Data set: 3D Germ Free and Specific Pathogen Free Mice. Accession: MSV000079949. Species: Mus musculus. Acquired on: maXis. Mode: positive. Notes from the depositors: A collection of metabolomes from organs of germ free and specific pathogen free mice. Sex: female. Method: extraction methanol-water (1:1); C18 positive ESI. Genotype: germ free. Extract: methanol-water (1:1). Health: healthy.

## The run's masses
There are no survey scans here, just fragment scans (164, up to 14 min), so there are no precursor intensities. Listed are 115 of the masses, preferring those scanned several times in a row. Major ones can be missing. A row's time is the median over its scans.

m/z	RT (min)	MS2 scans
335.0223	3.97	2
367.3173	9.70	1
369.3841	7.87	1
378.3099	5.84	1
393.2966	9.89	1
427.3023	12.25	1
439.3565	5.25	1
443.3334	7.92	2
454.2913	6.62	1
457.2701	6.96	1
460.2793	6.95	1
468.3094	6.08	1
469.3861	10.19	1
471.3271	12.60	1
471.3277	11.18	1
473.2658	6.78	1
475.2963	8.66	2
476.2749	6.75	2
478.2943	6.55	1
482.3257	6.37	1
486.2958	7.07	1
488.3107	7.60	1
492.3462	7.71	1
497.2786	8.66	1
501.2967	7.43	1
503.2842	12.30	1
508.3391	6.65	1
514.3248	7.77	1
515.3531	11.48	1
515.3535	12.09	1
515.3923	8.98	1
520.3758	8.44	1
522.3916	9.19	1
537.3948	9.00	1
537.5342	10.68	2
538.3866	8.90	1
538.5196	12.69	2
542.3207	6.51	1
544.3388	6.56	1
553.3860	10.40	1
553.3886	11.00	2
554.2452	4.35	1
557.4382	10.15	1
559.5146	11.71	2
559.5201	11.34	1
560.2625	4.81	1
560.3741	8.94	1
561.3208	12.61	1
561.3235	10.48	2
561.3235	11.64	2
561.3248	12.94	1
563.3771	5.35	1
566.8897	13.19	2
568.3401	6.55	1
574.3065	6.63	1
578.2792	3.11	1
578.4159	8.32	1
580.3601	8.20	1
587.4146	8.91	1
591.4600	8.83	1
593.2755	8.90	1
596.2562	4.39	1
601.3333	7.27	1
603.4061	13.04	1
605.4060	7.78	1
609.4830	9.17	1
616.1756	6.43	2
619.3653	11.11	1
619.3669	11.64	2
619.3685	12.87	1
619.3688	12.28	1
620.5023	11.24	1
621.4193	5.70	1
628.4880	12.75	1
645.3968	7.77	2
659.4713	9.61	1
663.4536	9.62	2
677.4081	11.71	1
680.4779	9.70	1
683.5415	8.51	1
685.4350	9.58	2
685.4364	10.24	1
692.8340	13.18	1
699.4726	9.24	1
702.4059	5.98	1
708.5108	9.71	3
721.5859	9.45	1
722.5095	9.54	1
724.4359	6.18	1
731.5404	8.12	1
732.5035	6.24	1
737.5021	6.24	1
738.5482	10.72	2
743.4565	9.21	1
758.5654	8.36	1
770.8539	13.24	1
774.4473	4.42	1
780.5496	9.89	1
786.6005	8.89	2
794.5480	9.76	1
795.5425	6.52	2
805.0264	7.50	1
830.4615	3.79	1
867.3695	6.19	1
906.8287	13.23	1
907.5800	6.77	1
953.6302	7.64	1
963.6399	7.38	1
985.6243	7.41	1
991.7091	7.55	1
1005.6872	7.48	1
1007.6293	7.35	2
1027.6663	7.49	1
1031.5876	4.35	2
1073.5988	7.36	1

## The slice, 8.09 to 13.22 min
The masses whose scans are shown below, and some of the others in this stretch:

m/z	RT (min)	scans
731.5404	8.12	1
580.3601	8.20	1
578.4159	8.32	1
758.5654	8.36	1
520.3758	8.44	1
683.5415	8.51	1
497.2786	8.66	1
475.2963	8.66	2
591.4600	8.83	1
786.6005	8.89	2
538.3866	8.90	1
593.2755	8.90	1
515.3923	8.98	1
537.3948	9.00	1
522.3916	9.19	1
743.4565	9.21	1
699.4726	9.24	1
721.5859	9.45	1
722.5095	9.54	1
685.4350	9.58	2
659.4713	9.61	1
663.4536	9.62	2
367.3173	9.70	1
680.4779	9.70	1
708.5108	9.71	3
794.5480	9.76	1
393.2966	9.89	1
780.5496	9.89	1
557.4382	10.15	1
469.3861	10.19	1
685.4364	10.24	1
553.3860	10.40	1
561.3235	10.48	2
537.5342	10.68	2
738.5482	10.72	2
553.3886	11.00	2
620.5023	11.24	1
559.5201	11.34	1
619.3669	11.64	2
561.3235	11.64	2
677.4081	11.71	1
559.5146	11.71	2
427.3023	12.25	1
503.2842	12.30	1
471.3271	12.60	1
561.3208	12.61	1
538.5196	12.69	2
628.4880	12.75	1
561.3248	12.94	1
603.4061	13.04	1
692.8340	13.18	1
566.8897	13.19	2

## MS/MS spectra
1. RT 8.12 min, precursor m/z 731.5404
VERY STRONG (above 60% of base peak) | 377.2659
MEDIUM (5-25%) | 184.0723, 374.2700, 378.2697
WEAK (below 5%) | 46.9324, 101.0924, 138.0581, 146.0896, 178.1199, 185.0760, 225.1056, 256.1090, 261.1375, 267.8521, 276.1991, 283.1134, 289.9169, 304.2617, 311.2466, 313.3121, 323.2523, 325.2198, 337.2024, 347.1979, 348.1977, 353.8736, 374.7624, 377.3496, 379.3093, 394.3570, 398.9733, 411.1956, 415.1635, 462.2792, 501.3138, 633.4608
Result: Ion formula C42H76NaO8+; adduct and structure open. This scan alone may not settle the call. (p = 0.91).
Fragment ions:
377.2659 C21H38NaO4+

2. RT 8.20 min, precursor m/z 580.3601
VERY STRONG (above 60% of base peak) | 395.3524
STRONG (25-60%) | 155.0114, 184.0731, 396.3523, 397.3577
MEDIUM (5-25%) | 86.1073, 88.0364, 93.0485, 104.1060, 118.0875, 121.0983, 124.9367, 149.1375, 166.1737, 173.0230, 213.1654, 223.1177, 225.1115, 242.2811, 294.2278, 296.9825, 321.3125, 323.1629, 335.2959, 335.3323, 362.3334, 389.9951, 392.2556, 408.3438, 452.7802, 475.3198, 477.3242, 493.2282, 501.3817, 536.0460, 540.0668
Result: Tentatively the lipid LPS 22:1 (C28H54NO9P, [M+H]+).

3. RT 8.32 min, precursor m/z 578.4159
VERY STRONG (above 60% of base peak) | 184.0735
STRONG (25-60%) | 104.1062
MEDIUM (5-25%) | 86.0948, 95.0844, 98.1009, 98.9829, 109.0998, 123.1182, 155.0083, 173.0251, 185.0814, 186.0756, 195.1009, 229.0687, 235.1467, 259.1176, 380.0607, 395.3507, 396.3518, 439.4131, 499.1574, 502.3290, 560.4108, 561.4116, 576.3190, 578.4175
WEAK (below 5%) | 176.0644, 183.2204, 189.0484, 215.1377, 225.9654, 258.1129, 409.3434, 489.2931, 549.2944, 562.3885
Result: [M+H]+ of LPC 22:1, C30H60NO7P (rule-based lipid annotation).
Fragment ions:
578.4175 C30H61NO7P+ precursor
562.3885 C29H57NO7P+ (CH4 lost)
560.4108 C30H59NO6P+ (H2O lost)
439.4131 C28H55O3+
409.3434 C22H50O4P+
395.3507 C25H47O3+
195.1009 C11H15O3+
185.0814 C9H13O4+
184.0735 C5H15NO4P+
104.1062 C5H14NO+

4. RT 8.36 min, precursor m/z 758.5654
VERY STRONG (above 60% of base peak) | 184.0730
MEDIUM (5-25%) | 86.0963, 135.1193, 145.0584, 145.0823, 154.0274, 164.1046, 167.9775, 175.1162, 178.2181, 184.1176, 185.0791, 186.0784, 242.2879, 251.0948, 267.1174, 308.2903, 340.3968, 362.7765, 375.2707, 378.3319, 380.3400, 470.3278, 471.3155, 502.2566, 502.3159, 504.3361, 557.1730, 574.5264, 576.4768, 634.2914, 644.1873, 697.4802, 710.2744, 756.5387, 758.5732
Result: PC 34:2, C42H80NO8P, [M+H]+; phosphatidylcholine by its class-specific fragments. Only the total of carbons and double bonds is known.
Fragment ions:
758.5732 C42H81NO8P+ precursor
267.1174 C21H15+
251.0948 C16H13NO2+•
184.0730 C5H15NO4P+
154.0274 C3H9NO4P+
86.0963 C5H12N+

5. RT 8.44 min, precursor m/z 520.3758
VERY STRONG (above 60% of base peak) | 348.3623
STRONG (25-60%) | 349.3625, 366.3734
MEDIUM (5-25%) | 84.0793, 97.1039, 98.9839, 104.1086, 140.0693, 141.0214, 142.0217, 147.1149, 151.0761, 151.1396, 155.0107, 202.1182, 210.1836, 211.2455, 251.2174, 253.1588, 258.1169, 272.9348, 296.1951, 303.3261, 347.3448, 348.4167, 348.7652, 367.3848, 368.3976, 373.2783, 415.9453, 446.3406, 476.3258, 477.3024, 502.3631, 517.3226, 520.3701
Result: Tentatively the lipid LPE O-22:2 (C27H54NO6P, [M+H]+). This scan alone may not settle the call. (p = 0.68).
Fragment ions:
520.3701 C27H55NO6P+ precursor
502.3631 C27H53NO5P+ (H2O lost)
446.3406 C24H49NO4P+ (C3H6O2 lost)
366.3734 C24H48NO+
348.3623 C24H46N+
253.1588 C18H21O+
155.0107 C3H8O5P+
151.0761 C9H11O2+
98.9839 H4O4P+

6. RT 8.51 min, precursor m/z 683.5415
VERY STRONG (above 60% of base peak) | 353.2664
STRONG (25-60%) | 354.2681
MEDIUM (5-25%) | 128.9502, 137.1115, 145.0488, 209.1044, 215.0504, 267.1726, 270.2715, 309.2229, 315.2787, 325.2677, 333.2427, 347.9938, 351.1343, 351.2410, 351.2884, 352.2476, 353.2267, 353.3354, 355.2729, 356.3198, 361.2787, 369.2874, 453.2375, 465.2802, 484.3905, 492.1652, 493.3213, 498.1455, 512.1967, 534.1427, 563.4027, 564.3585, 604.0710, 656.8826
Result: Ion formula probably C38H76NaO8+. This scan alone may not settle the call. (p = 0.80).
Fragment ions:
333.2427 C21H33O3+
309.2229 C22H29O+
145.0488 C6H9O4+

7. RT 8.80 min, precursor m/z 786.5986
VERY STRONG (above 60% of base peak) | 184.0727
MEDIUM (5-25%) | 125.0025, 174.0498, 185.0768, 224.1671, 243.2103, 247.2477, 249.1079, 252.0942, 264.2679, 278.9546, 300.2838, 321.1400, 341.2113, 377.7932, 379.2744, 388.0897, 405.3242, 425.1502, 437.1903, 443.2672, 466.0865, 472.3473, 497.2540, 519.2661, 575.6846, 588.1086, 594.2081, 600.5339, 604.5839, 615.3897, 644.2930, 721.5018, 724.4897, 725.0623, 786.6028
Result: phosphatidylcholine; PC 36:2; C44H84NO8P; [M+H]+.
Fragment ions:
786.6028 C44H85NO8P+ precursor
604.5839 C43H74N+
600.5339 C39H70NO3+
341.2113 C22H29O3+
264.2679 C18H34N+
243.2103 C18H27+
184.0727 C5H15NO4P+

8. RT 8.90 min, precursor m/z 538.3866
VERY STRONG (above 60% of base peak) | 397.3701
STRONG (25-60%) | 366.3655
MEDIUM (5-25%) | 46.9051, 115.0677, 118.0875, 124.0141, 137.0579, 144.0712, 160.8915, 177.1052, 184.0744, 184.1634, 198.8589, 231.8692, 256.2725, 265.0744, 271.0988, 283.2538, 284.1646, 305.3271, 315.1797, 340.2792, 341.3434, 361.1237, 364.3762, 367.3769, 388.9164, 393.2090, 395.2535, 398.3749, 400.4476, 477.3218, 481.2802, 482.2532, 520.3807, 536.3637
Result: Ion formula probably C27H57NO7P+.

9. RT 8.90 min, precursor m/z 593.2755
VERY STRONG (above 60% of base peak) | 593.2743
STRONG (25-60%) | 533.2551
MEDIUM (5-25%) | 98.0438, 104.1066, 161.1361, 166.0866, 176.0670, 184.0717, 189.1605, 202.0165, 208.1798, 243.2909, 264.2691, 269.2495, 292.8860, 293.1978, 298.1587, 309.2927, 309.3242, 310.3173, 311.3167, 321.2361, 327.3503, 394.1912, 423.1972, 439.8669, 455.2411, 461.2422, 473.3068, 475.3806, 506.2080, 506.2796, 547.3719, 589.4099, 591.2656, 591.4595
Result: Neutral losses: C2H4O2 to 533.2551. By mass alone: 104.1066 C5H14NO+. No formula scored well. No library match.

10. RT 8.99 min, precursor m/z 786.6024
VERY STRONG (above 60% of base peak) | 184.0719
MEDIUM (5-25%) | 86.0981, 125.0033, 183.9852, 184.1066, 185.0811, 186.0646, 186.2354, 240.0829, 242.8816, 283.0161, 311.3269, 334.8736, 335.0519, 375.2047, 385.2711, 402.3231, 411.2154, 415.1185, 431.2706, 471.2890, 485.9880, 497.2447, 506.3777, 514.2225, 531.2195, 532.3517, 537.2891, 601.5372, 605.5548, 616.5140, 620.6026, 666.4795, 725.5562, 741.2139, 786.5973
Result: PC 36:2, C44H84NO8P, [M+H]+; phosphatidylcholine by its class-specific fragments.
Fragment ions:
786.5973 C44H85NO8P+ precursor
605.5548 C42H71NO+•
471.2890 C25H44O6P+
402.3231 C22H44NO5+
385.2711 C18H42O6P+
375.2047 C21H29NO5+•
185.0811 C9H13O4+

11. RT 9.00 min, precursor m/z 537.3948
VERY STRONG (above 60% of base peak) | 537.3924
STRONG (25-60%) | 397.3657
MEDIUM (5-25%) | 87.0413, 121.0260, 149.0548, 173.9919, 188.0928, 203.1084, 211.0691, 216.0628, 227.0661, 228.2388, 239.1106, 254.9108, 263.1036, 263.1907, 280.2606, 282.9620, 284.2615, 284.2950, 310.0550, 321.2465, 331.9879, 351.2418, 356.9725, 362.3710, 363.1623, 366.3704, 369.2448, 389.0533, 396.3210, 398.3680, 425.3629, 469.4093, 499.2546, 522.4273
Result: Ion formula probably C35H53O4+. This scan alone may not settle the call.

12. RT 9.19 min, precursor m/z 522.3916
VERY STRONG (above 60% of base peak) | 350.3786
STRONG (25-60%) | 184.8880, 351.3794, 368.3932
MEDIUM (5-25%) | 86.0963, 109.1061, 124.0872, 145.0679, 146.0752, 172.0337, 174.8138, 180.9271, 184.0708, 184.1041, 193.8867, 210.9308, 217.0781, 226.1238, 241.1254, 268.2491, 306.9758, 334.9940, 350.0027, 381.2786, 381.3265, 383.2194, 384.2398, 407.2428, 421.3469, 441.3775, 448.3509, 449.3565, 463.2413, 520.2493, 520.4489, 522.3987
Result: Ion formula probably C27H57NO6P+. Some main peaks are unassigned, so the spectrum may be mixed.

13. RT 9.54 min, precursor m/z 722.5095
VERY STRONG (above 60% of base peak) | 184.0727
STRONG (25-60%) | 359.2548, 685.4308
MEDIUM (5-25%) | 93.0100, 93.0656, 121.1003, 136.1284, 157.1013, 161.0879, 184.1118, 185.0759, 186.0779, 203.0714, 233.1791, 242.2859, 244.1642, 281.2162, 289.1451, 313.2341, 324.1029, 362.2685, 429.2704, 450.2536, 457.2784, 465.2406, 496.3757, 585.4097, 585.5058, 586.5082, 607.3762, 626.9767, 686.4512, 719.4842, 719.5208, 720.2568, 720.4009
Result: Ion formula probably C41H73NO7P+. (p = 0.84). Likely class: Glycerophospholipids.
Fragment ions:
607.3762 C34H56O7P+
465.2406 C25H38O6P+
362.2685 C22H36NO3+
289.1451 C17H21O4+
203.0714 C12H11O3+
184.1118 C13H14N+
184.0727 C5H15NO4P+
157.1013 C12H13+
121.1003 C9H13+

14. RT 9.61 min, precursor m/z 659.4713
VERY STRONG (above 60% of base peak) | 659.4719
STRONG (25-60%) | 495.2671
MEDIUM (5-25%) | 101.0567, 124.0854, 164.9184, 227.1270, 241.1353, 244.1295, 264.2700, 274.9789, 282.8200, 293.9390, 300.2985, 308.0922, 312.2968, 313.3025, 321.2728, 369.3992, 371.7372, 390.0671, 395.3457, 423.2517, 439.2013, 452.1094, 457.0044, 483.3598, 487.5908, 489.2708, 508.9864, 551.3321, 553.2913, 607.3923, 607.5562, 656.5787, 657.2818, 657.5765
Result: Ion formula probably C34H68NaO10+. Another ion of the same compound would help confirm this. Some main peaks are unassigned, so the spectrum may be mixed.

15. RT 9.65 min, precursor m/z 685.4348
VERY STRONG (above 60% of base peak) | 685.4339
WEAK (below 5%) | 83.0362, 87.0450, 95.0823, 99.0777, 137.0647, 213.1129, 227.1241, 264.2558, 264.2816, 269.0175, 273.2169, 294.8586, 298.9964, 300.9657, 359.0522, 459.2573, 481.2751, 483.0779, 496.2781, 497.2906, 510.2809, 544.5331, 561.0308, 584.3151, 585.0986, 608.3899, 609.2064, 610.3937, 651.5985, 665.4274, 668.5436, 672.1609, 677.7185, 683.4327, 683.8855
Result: Ion formula C42H63NaO4P+; adduct and structure open. Another ion of the same compound would help confirm this.

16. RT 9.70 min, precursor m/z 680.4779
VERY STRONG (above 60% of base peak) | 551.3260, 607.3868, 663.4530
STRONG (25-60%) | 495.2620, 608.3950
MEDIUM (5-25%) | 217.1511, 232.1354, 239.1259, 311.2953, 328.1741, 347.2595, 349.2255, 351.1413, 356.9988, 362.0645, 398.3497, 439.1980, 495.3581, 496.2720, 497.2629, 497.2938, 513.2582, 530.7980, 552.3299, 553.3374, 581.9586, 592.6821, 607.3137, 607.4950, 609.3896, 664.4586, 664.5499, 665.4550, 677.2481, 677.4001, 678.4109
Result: Ion formula probably C42H67NO4P+. (p = 0.84). Likely class: Organic phosphoric acids and derivatives. This scan alone may not settle the call.
Fragment ions:
663.4530 C42H64O4P+ (NH3 lost)
608.3950 C38H57O4P+•
551.3260 C34H48O4P+
496.2720 C30H41O4P+•
495.3581 C29H52O4P+

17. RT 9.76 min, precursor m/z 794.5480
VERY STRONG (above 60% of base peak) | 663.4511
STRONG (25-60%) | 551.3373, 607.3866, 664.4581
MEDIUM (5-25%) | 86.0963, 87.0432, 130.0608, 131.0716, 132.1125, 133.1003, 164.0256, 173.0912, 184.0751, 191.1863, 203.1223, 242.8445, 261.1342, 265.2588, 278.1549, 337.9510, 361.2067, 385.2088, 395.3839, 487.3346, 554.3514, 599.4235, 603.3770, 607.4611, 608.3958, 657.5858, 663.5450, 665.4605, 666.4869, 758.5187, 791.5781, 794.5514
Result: By mass alone: 133.1003 C10H13+, 132.1125 C5H14N3O+, 87.0432 C4H7O2+, 86.0963 C5H12N+. No formula scored well. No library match.

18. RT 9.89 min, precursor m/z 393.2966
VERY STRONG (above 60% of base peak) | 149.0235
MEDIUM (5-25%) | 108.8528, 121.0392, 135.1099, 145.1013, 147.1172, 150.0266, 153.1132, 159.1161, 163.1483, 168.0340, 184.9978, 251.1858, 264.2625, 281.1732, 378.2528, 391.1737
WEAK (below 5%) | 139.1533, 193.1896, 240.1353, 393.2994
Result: Ion formula C22H42NaO4+; adduct and structure open. This scan alone may not settle the call.

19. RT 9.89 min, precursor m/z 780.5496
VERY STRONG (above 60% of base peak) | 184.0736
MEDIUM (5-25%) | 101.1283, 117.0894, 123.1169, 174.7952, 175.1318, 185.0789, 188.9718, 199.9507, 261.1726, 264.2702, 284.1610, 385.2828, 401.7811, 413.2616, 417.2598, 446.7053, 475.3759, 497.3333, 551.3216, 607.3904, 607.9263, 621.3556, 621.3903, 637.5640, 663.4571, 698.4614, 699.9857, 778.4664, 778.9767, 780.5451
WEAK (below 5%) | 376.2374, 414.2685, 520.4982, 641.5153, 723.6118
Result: Fragments are those of a phosphatidylcholine. Mass fits PC 36:5, C44H78NO8P, as [M+H]+. Sum composition; the individual chains are not resolved.
Fragment ions:
780.5451 C44H79NO8P+ precursor
663.4571 C42H64O4P+
621.3903 C35H58O7P+
475.3759 C30H51O4+
284.1610 C11H27NO5P+
264.2702 C18H34N+
184.0736 C5H15NO4P+
175.1318 C9H19O3+
123.1169 C9H15+

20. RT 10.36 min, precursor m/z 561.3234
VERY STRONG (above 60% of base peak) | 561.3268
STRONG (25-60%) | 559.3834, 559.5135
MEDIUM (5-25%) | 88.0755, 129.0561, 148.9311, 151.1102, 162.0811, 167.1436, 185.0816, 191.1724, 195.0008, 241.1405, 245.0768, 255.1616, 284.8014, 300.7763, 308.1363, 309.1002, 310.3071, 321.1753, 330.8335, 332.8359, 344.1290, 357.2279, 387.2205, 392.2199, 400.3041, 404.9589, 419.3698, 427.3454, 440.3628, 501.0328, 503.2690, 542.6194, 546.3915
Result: By mass alone: 167.1436 C11H19O+, 88.0755 C4H10NO+. No formula scored well. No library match.

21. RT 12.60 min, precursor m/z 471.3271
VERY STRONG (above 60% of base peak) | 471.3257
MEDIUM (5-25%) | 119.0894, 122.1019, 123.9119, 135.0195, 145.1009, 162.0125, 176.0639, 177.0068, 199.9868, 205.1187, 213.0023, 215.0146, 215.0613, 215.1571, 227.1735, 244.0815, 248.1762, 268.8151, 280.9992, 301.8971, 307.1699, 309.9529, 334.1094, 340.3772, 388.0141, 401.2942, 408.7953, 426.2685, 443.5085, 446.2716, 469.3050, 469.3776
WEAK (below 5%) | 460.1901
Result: Neutral losses: C2H7N to 426.2685. By mass alone: 145.1009 C11H13+. No formula scored well. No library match.

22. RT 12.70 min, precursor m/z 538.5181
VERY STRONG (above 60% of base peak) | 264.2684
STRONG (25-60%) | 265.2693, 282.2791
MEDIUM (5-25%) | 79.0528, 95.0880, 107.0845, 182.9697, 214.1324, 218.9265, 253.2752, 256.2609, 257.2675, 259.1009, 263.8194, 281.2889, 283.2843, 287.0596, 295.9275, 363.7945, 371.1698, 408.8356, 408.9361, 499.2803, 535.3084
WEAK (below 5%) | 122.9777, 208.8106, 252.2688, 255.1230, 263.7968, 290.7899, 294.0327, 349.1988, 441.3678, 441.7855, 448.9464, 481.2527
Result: Lipid: Cer 18:1;O2/16:0 (C34H67NO3, [M+H]+).
Fragment ions:
282.2791 C18H36NO+
264.2684 C18H34N+
252.2688 C17H34N+

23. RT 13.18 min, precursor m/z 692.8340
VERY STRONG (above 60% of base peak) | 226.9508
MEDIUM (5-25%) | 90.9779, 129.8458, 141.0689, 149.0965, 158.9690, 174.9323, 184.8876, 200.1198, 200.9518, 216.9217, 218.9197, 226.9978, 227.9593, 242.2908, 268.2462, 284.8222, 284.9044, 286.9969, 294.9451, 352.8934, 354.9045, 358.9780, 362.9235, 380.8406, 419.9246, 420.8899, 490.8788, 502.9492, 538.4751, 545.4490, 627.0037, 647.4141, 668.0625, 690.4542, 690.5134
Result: Likely inorganic or metal-containing ion. (p = 0.65)

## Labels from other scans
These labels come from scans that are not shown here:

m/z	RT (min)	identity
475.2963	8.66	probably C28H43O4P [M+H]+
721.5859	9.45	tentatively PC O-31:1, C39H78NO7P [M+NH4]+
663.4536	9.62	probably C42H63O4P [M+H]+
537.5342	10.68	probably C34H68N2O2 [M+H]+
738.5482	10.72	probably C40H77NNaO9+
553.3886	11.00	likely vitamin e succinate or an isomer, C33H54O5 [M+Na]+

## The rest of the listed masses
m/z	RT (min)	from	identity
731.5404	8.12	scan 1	probably C42H76NaO8+
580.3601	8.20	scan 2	tentatively LPS 22:1, C28H54NO9P [M+H]+
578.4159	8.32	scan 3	LPC 22:1, C30H60NO7P [M+H]+
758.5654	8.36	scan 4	PC 34:2, C42H80NO8P [M+H]+
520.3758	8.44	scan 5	tentatively LPE O-22:2, C27H54NO6P [M+H]+
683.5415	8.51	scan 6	tentatively C38H76NaO8+
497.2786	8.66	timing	probably [M+Na]+ of the molecule that gives 475.2963 (C28H43O4P)
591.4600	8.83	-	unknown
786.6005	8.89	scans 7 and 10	PC 36:2, C44H84NO8P [M+H]+
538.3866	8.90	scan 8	tentatively C27H57NO7P+
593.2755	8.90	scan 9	unknown
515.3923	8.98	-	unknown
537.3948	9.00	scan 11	tentatively C35H53O4+
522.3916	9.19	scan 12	tentatively C27H57NO6P+ (the spectrum may be mixed)
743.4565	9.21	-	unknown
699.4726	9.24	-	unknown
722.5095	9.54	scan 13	tentatively C41H73NO7P+
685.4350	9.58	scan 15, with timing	probably [M+Na]+ of the molecule that gives 663.4536 (C42H63O4P)
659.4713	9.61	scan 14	tentatively C34H68NaO10+ (the spectrum may be mixed)
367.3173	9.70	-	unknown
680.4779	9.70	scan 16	tentatively C42H67NO4P+
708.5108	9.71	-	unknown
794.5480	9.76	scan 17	unknown
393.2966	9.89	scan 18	probably C22H42NaO4+
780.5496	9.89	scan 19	PC 36:5, C44H78NO8P [M+H]+
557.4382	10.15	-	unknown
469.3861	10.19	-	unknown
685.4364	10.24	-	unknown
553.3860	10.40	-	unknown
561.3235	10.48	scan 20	unknown
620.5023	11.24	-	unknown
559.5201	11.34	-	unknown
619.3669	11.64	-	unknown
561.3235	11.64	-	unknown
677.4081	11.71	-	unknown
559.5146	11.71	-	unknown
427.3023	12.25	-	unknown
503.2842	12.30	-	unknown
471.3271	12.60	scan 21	unknown
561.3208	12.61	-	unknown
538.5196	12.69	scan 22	Cer 18:1;O2/16:0, C34H67NO3 [M+H]+
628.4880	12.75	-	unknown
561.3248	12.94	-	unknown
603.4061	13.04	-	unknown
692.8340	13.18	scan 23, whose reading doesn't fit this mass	unknown
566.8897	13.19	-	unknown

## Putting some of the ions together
- At 8.66 min, 2 masses probably come from one molecule, C28H43O4P: 475.2963 [M+H]+ and 497.2786 [M+Na]+.
- At 9.62 min, 2 masses probably come from one molecule, C42H63O4P: 663.4536 [M+H]+ and 685.4350 [M+Na]+.